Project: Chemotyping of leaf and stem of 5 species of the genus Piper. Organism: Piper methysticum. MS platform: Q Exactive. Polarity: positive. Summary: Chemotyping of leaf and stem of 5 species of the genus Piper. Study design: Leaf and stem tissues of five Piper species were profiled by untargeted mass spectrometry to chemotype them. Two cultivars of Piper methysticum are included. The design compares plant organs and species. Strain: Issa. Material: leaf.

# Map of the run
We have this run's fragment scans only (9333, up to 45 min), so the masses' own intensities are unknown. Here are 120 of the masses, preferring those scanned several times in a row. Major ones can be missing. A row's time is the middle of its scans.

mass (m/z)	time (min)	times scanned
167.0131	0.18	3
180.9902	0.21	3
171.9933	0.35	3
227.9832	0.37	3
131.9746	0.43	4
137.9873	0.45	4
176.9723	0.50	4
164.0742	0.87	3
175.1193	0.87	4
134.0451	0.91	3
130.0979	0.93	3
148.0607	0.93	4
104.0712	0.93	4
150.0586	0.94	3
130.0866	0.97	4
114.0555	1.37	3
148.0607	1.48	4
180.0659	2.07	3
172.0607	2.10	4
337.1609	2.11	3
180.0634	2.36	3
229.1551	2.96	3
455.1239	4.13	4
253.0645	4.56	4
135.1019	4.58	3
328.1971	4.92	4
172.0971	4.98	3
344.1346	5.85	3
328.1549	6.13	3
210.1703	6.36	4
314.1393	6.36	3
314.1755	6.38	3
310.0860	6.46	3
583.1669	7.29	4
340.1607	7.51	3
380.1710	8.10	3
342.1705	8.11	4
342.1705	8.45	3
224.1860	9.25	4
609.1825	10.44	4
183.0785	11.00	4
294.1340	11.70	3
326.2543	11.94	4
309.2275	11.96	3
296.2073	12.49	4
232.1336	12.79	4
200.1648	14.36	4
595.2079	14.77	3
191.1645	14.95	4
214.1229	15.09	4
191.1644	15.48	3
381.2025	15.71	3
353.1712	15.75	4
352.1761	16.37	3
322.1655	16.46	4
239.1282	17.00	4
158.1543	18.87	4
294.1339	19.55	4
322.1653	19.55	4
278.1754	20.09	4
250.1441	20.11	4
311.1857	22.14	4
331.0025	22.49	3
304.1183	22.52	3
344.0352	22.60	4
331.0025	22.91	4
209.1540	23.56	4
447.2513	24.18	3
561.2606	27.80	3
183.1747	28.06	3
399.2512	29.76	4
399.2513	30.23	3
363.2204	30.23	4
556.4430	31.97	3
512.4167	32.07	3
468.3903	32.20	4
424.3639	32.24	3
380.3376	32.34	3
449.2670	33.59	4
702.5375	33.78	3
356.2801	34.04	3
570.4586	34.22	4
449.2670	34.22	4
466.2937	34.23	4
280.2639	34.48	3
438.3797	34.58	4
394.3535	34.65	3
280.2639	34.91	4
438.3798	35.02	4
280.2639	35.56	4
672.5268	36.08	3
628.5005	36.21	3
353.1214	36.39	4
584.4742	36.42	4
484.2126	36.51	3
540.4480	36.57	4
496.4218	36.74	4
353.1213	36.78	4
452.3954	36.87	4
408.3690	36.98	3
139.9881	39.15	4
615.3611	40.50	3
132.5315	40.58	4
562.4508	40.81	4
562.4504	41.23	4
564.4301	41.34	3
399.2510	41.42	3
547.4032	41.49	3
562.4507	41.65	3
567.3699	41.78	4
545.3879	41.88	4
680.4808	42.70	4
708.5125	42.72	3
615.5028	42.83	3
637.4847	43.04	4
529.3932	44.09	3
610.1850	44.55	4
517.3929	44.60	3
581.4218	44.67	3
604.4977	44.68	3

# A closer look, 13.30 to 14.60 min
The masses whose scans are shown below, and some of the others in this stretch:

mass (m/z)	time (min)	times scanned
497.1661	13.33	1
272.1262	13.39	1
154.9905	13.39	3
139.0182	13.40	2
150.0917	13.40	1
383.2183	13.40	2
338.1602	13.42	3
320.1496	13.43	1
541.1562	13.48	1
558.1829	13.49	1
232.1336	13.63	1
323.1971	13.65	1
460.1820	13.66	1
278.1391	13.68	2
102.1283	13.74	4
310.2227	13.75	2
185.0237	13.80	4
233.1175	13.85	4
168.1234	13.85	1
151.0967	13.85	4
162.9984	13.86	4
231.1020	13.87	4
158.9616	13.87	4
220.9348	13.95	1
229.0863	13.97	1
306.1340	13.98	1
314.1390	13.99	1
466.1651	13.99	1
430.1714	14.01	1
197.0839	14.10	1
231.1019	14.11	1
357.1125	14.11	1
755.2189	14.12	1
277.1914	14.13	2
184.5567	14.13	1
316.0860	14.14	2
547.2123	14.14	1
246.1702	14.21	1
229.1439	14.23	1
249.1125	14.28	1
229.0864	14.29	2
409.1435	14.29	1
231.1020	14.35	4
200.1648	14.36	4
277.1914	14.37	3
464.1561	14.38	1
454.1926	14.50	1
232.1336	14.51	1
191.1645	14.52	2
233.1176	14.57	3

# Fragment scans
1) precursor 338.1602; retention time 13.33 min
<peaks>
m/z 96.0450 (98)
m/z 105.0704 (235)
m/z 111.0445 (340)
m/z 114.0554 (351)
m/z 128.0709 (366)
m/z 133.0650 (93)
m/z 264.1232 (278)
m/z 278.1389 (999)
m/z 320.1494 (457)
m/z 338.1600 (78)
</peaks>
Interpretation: Ion formula C17H24NO6+; adduct and structure open.
Fragment ions:
338.1600: precursor
320.1494: C17H22NO5+ (loss of H2O)
278.1389: C15H20NO4+ (loss of C2H4O2)
264.1232: C14H18NO4+ (loss of C3H6O2)
133.0650: C9H9O+
128.0709: C6H10NO2+
114.0554: C5H8NO2+
111.0445: C6H7O2+
105.0704: C8H9+
96.0450: C5H6NO+

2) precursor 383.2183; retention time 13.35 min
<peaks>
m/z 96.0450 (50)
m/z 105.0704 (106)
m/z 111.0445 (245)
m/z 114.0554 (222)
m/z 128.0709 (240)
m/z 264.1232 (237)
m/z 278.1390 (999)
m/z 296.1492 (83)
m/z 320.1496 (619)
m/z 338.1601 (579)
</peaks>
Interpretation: Tentative composition C19H31N2O6+.
Fragment ions:
338.1601: C17H24NO6+ (loss of C2H7N)
320.1496: C17H22NO5+
296.1492: C15H22NO5+ (loss of C4H9NO)
278.1390: C15H20NO4+ (loss of C4H11NO2)
264.1232: C14H18NO4+ (loss of C5H13NO2)
128.0709: C6H10NO2+
114.0554: C5H8NO2+
111.0445: C6H7O2+
105.0704: C8H9+
96.0450: C5H6NO+

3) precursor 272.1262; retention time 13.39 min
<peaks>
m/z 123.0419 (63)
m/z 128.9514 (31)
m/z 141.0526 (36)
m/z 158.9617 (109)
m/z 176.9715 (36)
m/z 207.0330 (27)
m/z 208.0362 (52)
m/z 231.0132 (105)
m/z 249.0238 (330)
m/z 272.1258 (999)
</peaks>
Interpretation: Ion formula C14H19NNaO3+; adduct and structure open. This ion alone may not settle the call.

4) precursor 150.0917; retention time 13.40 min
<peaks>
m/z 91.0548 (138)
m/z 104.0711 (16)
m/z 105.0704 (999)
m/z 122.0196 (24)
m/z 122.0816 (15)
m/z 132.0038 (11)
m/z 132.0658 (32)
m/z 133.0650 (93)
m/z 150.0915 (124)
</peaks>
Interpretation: Ion formula C9H12NO+; adduct and structure open. Class: Benzene and substituted derivatives.
Fragment ions:
150.0915: precursor
133.0650: C9H9O+ (loss of NH3)
105.0704: C8H9+ (loss of CH3NO)
91.0548: C7H7+ (loss of C2H5NO)

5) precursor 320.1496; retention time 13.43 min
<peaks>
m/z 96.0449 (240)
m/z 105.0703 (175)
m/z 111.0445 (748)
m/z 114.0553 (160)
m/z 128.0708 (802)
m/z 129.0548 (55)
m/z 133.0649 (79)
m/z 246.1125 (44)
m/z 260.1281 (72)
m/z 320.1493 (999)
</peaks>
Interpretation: Ion formula C17H22NO5+; adduct and structure open.
Fragment ions:
320.1493: precursor
260.1281: C15H18NO3+ (loss of C2H4O2)
246.1125: C14H16NO3+ (loss of C3H6O2)
133.0649: C9H9O+ (loss of C8H13NO4)
129.0548: C6H9O3+ (loss of C11H13NO2)
128.0708: C6H10NO2+ (loss of C11H12O3)
114.0553: C5H8NO2+
111.0445: C6H7O2+
105.0703: C8H9+
96.0449: C5H6NO+

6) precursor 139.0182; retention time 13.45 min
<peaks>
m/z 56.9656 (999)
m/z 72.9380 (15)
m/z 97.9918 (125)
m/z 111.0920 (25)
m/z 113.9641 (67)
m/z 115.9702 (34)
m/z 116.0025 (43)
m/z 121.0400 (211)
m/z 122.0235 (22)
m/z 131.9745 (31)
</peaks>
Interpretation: Reads as calcium adduct ion (CaC4H7N2O+).

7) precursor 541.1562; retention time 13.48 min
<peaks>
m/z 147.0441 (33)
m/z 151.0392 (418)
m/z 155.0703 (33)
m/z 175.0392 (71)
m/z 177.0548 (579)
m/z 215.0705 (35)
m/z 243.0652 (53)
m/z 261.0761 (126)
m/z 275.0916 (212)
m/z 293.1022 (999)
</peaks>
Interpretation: Tentative composition C24H29O14+.
Fragment ions:
293.1022: C15H17O6+
275.0916: C15H15O5+
261.0761: C14H13O5+
243.0652: C14H11O4+
177.0548: C10H9O3+
175.0392: C10H7O3+
151.0392: C8H7O3+

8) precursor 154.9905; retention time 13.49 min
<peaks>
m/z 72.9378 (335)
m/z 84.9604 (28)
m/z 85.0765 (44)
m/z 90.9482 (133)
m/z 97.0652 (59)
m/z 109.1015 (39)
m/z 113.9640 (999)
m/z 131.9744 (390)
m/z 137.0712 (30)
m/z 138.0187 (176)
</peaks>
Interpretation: Likely inorganic or metal-containing ion.

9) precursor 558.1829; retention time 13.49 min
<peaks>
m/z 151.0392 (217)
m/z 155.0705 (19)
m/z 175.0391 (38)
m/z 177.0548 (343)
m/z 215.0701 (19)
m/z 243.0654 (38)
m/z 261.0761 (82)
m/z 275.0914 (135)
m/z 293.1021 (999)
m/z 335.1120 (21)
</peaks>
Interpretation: Likely formula C24H28O14 ([M+NH4]+, ion C24H32NO14+).
Fragment ions:
293.1021: C15H17O6+
275.0914: C15H15O5+
261.0761: C14H13O5+
177.0548: C10H9O3+
151.0392: C8H7O3+

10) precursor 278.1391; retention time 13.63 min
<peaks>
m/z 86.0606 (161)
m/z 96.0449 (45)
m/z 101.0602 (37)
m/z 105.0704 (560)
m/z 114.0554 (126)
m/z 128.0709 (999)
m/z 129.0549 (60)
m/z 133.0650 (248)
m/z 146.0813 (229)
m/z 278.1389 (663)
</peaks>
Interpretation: Ion formula C15H20NO4+; adduct and structure open.
Fragment ions:
278.1389: precursor
146.0813: C6H12NO3+ (loss of C9H8O)
133.0650: C9H9O+ (loss of C6H11NO3)
129.0549: C6H9O3+ (loss of C9H11NO)
128.0709: C6H10NO2+ (loss of C9H10O2)
114.0554: C5H8NO2+ (loss of C10H12O2)
105.0704: C8H9+ (loss of C7H11NO4)
96.0449: C5H6NO+ (loss of C10H14O3)
86.0606: C4H8NO+ (loss of C11H12O3)

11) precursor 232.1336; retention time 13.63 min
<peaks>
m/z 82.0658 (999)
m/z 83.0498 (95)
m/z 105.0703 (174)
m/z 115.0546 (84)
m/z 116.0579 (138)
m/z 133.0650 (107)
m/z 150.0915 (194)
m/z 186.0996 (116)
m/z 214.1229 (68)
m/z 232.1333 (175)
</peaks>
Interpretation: Likely formula C14H17NO2 ([M+H]+, ion C14H18NO2+).
Fragment ions:
232.1333: precursor
214.1229: C14H16NO+ (loss of H2O)
150.0915: C9H12NO+ (loss of C5H6O)
133.0650: C9H9O+ (loss of C5H9NO)
115.0546: C9H7+ (loss of C5H11NO2)
105.0703: C8H9+ (loss of C6H9NO2)
83.0498: C5H7O+ (loss of C9H11NO)
82.0658: C5H8N+ (loss of C9H10O2)

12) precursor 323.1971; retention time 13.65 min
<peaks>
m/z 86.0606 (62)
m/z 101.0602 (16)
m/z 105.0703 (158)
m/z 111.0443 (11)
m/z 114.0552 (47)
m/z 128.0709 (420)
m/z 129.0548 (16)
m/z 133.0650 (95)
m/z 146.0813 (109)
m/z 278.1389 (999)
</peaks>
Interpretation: Tentative composition C17H27N2O4+.
Fragment ions:
278.1389: C15H20NO4+ (loss of C2H7N)
146.0813: C6H12NO3+ (loss of C11H15NO)
133.0650: C9H9O+ (loss of C8H18N2O3)
128.0709: C6H10NO2+ (loss of C11H17NO2)
114.0552: C5H8NO2+
105.0703: C8H9+
86.0606: C4H8NO+

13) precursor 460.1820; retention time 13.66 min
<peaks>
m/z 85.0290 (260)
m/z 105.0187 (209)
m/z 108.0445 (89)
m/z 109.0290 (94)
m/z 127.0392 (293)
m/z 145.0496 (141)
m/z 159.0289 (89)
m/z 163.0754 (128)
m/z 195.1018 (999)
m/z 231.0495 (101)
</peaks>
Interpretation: Likely formula C20H26O11 ([M+NH4]+, ion C20H30NO11+).
Candidates for C20H26O11 [M+NH4]+, with the chance of each:
C=CCc1cc(OC)c(OC2OC(COC(=O)CC(=O)O)C(O)C(O)C2O)c(OC)c1 (in silico) 0.11
other 0.89
Fragment ions:
231.0495: C9H11O7+
195.1018: C11H15O3+
163.0754: C10H11O2+
159.0289: C6H7O5+
145.0496: C6H9O4+
127.0392: C6H7O3+
109.0290: C6H5O2+
105.0187: C3H5O4+
85.0290: C4H5O2+

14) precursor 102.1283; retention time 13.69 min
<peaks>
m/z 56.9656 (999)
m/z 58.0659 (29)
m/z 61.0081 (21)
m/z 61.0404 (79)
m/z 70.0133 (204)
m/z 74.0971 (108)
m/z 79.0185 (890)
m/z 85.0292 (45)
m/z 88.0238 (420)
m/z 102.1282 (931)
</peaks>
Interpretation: Tentative composition C6H16N+. The call may need more than this one scan. Some main peaks are unassigned, so the spectrum may be mixed.

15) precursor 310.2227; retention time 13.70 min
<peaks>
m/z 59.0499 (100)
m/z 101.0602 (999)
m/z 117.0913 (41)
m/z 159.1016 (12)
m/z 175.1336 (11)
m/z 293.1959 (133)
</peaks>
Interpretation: Likely formula C14H28O6 ([M+NH4]+, ion C14H32NO6+).
Fragment ions:
293.1959: C14H29O6+ (loss of NH3)
117.0913: C6H13O2+ (loss of C8H19NO4)
101.0602: C5H9O2+
59.0499: C3H7O+

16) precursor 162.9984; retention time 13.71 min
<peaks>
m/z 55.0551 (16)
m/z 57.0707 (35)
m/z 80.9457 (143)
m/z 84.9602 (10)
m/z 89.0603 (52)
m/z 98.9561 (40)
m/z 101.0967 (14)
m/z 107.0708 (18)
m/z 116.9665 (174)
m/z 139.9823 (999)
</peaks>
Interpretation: Likely inorganic or metal-containing ion.

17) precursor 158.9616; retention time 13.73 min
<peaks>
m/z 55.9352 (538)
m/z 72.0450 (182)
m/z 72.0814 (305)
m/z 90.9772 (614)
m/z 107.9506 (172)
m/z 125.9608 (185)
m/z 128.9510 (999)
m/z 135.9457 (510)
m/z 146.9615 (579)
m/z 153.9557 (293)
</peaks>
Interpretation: Likely salt cluster ion.

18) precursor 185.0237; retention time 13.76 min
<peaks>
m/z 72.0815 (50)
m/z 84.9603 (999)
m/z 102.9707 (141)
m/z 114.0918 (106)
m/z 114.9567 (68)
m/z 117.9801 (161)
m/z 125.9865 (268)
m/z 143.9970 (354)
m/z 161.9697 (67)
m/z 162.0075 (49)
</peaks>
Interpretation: Likely inorganic or metal-containing ion.

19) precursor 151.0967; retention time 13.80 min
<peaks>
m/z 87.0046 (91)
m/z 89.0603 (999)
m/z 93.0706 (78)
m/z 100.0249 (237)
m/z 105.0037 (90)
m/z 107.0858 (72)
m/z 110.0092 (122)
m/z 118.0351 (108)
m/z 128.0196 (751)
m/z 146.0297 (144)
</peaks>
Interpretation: [M+H]+ of C6H14O4, probably Triethylene glycol, OCCOCCOCCO. Some main peaks are unassigned, so the spectrum may be mixed.

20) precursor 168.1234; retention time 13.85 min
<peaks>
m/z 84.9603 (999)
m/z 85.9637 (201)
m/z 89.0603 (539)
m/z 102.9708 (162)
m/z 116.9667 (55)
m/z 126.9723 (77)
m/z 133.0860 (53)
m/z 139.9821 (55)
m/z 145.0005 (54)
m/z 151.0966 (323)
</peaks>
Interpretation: Likely formula C6H14O4 ([M+NH4]+, ion C6H18NO4+). Some main peaks are unassigned, so the spectrum may be mixed.

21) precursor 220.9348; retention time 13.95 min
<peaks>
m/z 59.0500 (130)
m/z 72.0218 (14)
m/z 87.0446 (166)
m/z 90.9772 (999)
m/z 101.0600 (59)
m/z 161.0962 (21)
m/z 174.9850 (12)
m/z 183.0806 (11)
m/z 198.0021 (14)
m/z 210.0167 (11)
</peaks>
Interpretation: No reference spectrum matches. No confident formula.

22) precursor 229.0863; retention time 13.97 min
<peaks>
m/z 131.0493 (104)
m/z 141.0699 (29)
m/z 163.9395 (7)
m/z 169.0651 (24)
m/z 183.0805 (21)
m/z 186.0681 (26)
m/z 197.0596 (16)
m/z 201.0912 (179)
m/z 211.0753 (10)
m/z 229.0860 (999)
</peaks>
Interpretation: Putatively Desmethoxyyangonin (C14H12O3, [M+H]+): COc1cc(C=Cc2ccccc2)oc(=O)c1.
Fragment ions:
229.0860: precursor
211.0753: C14H11O2+ (loss of H2O)
201.0912: C13H13O2+ (loss of CO)
197.0596: C13H9O2+ (loss of CH4O)
186.0681: C12H10O2+•
183.0805: C13H11O+ (loss of CH2O2)
169.0651: C12H9O+ (loss of C2H4O2)
141.0699: C11H9+ (loss of C3H4O3)
131.0493: C9H7O+ (loss of C5H6O2)

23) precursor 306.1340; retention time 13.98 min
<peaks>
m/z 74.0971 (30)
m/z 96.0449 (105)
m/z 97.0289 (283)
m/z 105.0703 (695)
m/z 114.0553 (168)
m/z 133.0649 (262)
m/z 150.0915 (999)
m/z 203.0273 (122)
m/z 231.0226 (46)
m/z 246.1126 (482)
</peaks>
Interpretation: Likely formula C16H19NO5 ([M+H]+, ion C16H20NO5+).
Fragment ions:
246.1126: C14H16NO3+ (loss of C2H4O2)
150.0915: C9H12NO+ (loss of C7H8O4)
133.0649: C9H9O+ (loss of C7H11NO4)
114.0553: C5H8NO2+ (loss of C11H12O3)
105.0703: C8H9+
97.0289: C5H5O2+
96.0449: C5H6NO+

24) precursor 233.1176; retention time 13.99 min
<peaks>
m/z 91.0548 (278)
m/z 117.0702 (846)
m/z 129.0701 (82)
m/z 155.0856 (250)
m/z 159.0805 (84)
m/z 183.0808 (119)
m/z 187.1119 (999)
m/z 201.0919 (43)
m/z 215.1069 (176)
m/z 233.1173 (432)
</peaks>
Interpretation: Putatively Dihydrokavain (C14H16O3, [M+H]+): COC1=CC(=O)OC(CCc2ccccc2)C1. Compound class: Phenylpropanoids and polyketides > Kavalactones.
Fragment ions:
233.1173: precursor
215.1069: C14H15O2+ (loss of H2O)
201.0919: C13H13O2+ (loss of CH4O)
187.1119: C13H15O+ (loss of CH2O2)
183.0808: C13H11O+
159.0805: C11H11O+ (loss of C3H6O2)
155.0856: C12H11+ (loss of C2H6O3)
129.0701: C10H9+ (loss of C4H8O3)
117.0702: C9H9+ (loss of C5H8O3)
91.0548: C7H7+ benzyl/tropylium

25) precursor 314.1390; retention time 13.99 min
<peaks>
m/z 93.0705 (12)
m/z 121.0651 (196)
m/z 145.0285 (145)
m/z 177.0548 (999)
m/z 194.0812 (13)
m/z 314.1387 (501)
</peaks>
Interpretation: Ion formula C18H20NO4+; adduct and structure open.
Fragment ions:
314.1387: precursor
177.0548: C10H9O3+ (loss of C8H11NO)
145.0285: C9H5O2+ (loss of C9H15NO2)
121.0651: C8H9O+ (loss of C10H11NO3)

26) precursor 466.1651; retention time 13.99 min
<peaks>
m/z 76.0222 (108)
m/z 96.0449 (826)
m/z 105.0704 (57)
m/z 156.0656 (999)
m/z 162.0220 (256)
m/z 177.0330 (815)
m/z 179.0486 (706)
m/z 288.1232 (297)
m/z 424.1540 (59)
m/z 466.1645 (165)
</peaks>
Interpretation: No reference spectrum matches. Formula candidates: C21H28N3O7S+, score 0.66. The first would be C21H27N3O7S as [M+H]+. Assuming C21H28N3O7S+: assigned product ions: 424.1540 C19H26N3O6S+, 162.0220 C5H8NO3S+, 156.0656 C7H10NO3+, 105.0704 C8H9+, 96.0449 C5H6NO+, 76.0222 C2H6NS+.

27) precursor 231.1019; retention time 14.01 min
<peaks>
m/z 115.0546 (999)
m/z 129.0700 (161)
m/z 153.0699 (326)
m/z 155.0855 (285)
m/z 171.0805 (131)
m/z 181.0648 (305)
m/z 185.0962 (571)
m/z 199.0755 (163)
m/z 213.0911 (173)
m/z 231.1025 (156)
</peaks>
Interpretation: Level 2: Kawain | C14H14O3 | [M+H]+ | O1C(=O)C=C(OC)CC1C=Cc1ccccc1. Class: Phenylpropanoids and polyketides > Kavalactones.
Fragment ions:
231.1025: precursor
213.0911: C14H13O2+ (loss of H2O)
199.0755: C13H11O2+ (loss of CH4O)
185.0962: C13H13O+ (loss of CH2O2)
181.0648: C13H9O+
171.0805: C12H11O+ (loss of C2H4O2)
155.0855: C12H11+ (loss of C2H4O3)
153.0699: C12H9+ (loss of C2H6O3)
129.0700: C10H9+ (loss of C4H6O3)
115.0546: C9H7+ (loss of C5H8O3)

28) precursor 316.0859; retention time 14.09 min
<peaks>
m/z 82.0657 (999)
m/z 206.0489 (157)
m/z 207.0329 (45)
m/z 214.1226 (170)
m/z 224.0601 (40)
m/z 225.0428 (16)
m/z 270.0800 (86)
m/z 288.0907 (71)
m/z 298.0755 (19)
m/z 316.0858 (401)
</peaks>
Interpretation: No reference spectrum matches. Formula candidates: C13H18NO6S+, score 0.25. Low-mass fragments fit 82.0657 C5H8N+.

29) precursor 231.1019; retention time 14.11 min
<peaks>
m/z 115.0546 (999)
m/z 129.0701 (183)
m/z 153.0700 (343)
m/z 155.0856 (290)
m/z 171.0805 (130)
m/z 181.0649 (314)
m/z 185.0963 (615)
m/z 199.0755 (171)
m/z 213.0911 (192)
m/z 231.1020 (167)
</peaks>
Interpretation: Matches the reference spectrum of Kawain. Formula C14H14O3, ion [M+H]+, structure COC1=CC(=O)OC(C=Cc2ccccc2)C1. Class: Phenylpropanoids and polyketides > Kavalactones.
Fragment ions:
231.1020: precursor
213.0911: C14H13O2+ (loss of H2O)
199.0755: C13H11O2+ (loss of CH4O)
185.0963: C13H13O+ (loss of CH2O2)
181.0649: C13H9O+
171.0805: C12H11O+ (loss of C2H4O2)
155.0856: C12H11+ (loss of C2H4O3)
153.0700: C12H9+ (loss of C2H6O3)
129.0701: C10H9+ (loss of C4H6O3)
115.0546: C9H7+ (loss of C5H8O3)

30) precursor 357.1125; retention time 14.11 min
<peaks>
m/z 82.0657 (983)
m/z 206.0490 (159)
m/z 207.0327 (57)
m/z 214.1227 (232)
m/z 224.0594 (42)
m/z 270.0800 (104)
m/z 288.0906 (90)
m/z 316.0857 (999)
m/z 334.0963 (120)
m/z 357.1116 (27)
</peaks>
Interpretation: Reads as calcium adduct ion (CaC17H21N2O4+).

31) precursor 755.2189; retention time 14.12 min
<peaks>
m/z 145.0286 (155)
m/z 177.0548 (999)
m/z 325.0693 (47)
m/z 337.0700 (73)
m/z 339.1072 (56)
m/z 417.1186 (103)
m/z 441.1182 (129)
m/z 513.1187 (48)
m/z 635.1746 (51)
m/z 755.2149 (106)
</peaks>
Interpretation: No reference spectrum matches. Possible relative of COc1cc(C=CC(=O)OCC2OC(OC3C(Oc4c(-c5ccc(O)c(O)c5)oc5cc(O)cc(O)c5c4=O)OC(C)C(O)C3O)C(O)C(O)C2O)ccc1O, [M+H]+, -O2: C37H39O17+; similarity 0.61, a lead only. No confident formula.

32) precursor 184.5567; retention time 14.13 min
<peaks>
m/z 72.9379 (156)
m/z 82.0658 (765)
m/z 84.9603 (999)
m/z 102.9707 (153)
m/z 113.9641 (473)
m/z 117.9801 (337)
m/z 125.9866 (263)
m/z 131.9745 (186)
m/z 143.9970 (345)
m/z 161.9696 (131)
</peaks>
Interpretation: Likely inorganic or metal-containing ion.

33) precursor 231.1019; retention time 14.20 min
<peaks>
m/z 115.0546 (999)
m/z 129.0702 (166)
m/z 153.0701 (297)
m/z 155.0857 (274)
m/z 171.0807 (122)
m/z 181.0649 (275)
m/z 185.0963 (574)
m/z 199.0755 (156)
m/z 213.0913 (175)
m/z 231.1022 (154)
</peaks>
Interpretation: [M+H]+ of Kawain (C14H14O3); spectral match. COC1=CC(=O)OC(C=Cc2ccccc2)C1.
Fragment ions:
231.1022: precursor
213.0913: C14H13O2+ (loss of H2O)
199.0755: C13H11O2+ (loss of CH4O)
185.0963: C13H13O+ (loss of CH2O2)
181.0649: C13H9O+
171.0807: C12H11O+ (loss of C2H4O2)
155.0857: C12H11+ (loss of C2H4O3)
153.0701: C12H9+ (loss of C2H6O3)
129.0702: C10H9+ (loss of C4H6O3)
115.0546: C9H7+ (loss of C5H8O3)

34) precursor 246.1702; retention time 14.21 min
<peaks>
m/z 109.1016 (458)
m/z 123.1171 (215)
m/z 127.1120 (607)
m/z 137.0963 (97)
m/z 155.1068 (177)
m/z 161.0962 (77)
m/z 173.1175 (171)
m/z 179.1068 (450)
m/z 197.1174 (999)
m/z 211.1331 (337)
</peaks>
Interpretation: Ion formula C12H24NO4+; adduct and structure open. Class: Keto acids and derivatives.
Fragment ions:
211.1331: C12H19O3+ (loss of H2O + NH3)
197.1174: C11H17O3+
179.1068: C11H15O2+
173.1175: C9H17O3+ (loss of C3H7NO)
161.0962: C11H13O+
155.1068: C9H15O2+ (loss of C3H9NO2)
137.0963: C9H13O+
127.1120: C8H15O+ (loss of C4H9NO3)
123.1171: C9H15+ (loss of C3H9NO4)
109.1016: C8H13+ (loss of C4H11NO4)

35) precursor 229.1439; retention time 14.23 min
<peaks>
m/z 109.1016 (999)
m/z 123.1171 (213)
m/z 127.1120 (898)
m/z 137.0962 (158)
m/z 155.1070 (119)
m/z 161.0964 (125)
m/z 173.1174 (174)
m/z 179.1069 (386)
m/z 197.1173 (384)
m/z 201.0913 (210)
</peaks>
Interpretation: Likely formula C12H20O4 ([M+H]+, ion C12H21O4+). Class: Keto acids and derivatives.
Fragment ions:
197.1173: C11H17O3+ (loss of CH4O)
179.1069: C11H15O2+
173.1174: C9H17O3+ (loss of C3H4O)
161.0964: C11H13O+
155.1070: C9H15O2+ (loss of C3H6O2)
137.0962: C9H13O+ (loss of C3H8O3)
127.1120: C8H15O+ (loss of C4H6O3)
123.1171: C9H15+ (loss of C3H6O4)
109.1016: C8H13+ (loss of C4H8O4)

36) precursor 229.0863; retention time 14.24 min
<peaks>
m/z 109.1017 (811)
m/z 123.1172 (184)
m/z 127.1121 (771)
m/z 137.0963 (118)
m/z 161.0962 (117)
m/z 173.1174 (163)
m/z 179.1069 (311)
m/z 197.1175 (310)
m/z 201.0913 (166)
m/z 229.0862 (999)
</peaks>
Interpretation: Tentative composition C14H13O3+.

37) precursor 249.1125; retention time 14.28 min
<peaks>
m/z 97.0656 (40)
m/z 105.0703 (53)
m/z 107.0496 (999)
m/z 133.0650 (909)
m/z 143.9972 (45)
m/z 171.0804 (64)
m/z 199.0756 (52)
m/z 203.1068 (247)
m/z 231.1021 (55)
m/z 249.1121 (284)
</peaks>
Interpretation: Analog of Dihydrokavain (COC1=CC(=O)OC(CCc2ccccc2)C1); mass difference +15.9949, +O. Likely C14H16O4, observed as [M+H]+. Reads as an extra oxygen (hydroxylated or oxidized form). The link is tentative.
Fragment ions:
249.1121: precursor
231.1021: C14H15O3+ (loss of H2O)
203.1068: C13H15O2+ (loss of CH2O2)
199.0756: C13H11O2+
171.0804: C12H11O+ (loss of C2H6O3)
133.0650: C9H9O+ (loss of C5H8O3)
107.0496: C7H7O+ (loss of C7H10O3)
105.0703: C8H9+ (loss of C6H8O4)

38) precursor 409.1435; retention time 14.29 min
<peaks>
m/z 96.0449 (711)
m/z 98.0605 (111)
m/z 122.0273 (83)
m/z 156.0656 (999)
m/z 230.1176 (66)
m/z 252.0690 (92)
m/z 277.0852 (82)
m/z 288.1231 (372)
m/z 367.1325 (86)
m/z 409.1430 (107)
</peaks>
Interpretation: Ion formula C19H25N2O6S+; adduct and structure open. Class: Carboxylic acids and derivatives.
Fragment ions:
409.1430: precursor
367.1325: C17H23N2O5S+ (loss of C2H2O)
288.1231: C16H18NO4+ (loss of C3H7NO2S)
277.0852: C10H17N2O5S+ (loss of C9H8O)
252.0690: C12H14NO3S+ (loss of C7H11NO3)
230.1176: C14H16NO2+ (loss of C5H9NO4S)
156.0656: C7H10NO3+
122.0273: C3H8NO2S+
98.0605: C5H8NO+
96.0449: C5H6NO+

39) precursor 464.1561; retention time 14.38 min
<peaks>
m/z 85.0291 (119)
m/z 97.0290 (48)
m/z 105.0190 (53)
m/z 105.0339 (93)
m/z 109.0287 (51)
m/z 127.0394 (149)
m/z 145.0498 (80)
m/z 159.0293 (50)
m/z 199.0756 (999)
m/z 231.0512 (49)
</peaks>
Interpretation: Tentative composition C22H26NO10+.
Fragment ions:
231.0512: C9H11O7+
199.0756: C13H11O2+
159.0293: C6H7O5+
145.0498: C6H9O4+
127.0394: C6H7O3+
109.0287: C6H5O2+
105.0339: C7H5O+
105.0190: C3H5O4+
97.0290: C5H5O2+
85.0291: C4H5O2+

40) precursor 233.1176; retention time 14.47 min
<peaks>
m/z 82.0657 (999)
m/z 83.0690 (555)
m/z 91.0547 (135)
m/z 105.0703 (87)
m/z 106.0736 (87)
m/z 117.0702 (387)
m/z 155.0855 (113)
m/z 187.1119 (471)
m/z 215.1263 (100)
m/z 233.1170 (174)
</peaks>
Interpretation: Ion formula C14H17O3+; adduct and structure open.

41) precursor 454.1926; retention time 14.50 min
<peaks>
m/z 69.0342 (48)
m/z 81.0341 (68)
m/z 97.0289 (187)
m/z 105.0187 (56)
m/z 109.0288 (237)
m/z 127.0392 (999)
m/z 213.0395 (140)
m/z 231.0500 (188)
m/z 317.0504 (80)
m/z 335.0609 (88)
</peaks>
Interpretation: Likely formula C18H28O12 ([M+NH4]+, ion C18H32NO12+).
Fragment ions:
231.0500: C9H11O7+
213.0395: C9H9O6+
127.0392: C6H7O3+
109.0288: C6H5O2+
105.0187: C3H5O4+
97.0289: C5H5O2+
81.0341: C5H5O+
69.0342: C4H5O+

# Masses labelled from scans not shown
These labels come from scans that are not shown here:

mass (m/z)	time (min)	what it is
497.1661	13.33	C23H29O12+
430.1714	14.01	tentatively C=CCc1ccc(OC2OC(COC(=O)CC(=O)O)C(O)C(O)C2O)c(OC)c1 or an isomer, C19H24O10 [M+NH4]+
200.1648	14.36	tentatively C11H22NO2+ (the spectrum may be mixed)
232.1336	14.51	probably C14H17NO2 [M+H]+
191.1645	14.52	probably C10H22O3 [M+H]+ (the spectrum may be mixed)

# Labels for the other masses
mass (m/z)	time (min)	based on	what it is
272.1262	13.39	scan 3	probably C14H19NNaO3+
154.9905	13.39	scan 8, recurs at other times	probably an inorganic or metal-containing ion (perhaps background, or a peak's tail)
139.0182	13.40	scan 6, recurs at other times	probably a calcium adduct ion (perhaps background, or a peak's tail)
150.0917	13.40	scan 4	C9H12NO+
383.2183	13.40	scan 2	tentatively C19H31N2O6+
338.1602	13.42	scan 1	C17H24NO6+
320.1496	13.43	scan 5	C17H22NO5+
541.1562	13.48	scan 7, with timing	probably [M+H]+ of the molecule that gives 558.1829 (C24H28O14)
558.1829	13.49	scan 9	probably C24H28O14 [M+NH4]+
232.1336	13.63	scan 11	probably C14H17NO2 [M+H]+
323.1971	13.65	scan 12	tentatively C17H27N2O4+
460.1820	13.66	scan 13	probably C20H26O11 [M+NH4]+
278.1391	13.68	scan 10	C15H20NO4+
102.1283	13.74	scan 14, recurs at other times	tentatively C6H16N+ (the spectrum may be mixed) (perhaps background, or a peak's tail)
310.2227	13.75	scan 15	probably C14H28O6 [M+NH4]+
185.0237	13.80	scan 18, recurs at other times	probably an inorganic or metal-containing ion (perhaps background, or a peak's tail)
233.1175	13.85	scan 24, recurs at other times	putatively Dihydrokavain, C14H16O3 [M+H]+ (perhaps background, or a peak's tail)
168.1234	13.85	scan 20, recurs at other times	probably C6H14O4 [M+NH4]+ (the spectrum may be mixed) (perhaps background, or a peak's tail)
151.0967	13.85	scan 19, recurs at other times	likely Triethylene glycol, C6H14O4 [M+H]+ (the spectrum may be mixed), usually a lab contaminant (perhaps background, or a peak's tail)
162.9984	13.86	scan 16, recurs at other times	probably an inorganic or metal-containing ion (perhaps background, or a peak's tail)
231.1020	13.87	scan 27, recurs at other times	putatively Kawain, C14H14O3 [M+H]+ (perhaps background, or a peak's tail)
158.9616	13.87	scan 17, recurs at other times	probably a salt cluster ion (perhaps background, or a peak's tail)
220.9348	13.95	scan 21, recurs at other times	no label (perhaps background, or a peak's tail)
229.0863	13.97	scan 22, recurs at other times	putatively Desmethoxyyangonin, C14H12O3 [M+H]+ (perhaps background, or a peak's tail)
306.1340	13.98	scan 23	probably C16H19NO5 [M+H]+
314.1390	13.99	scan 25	C18H20NO4+
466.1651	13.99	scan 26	no label
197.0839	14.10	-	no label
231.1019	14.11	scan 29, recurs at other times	putatively Kawain, C14H14O3 [M+H]+ (perhaps background, or a peak's tail)
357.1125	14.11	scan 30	probably a calcium adduct ion
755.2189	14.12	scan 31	no label
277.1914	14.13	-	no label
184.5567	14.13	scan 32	probably an inorganic or metal-containing ion
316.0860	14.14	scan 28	no label
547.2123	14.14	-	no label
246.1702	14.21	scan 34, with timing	probably [M+NH4]+ of the molecule that gives 229.1439 (C12H20O4)
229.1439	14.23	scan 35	probably C12H20O4 [M+H]+
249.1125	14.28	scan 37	probably C14H16O4 [M+H]+
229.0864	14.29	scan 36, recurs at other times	tentatively C14H13O3+ (perhaps background, or a peak's tail)
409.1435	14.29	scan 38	C19H25N2O6S+
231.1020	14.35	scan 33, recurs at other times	putatively Kawain, C14H14O3 [M+H]+ (perhaps background, or a peak's tail)
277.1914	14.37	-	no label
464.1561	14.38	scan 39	tentatively C22H26NO10+
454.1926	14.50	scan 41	probably C18H28O12 [M+NH4]+
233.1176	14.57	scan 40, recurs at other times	probably C14H17O3+ (perhaps background, or a peak's tail)

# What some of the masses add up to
- At 13.49 min, 2 masses probably come from one molecule, C24H28O14: 558.1829 [M+NH4]+ and 541.1562 [M+H]+.
- At 14.23 min, 2 masses probably come from one molecule, C12H20O4: 229.1439 [M+H]+ and 246.1702 [M+NH4]+.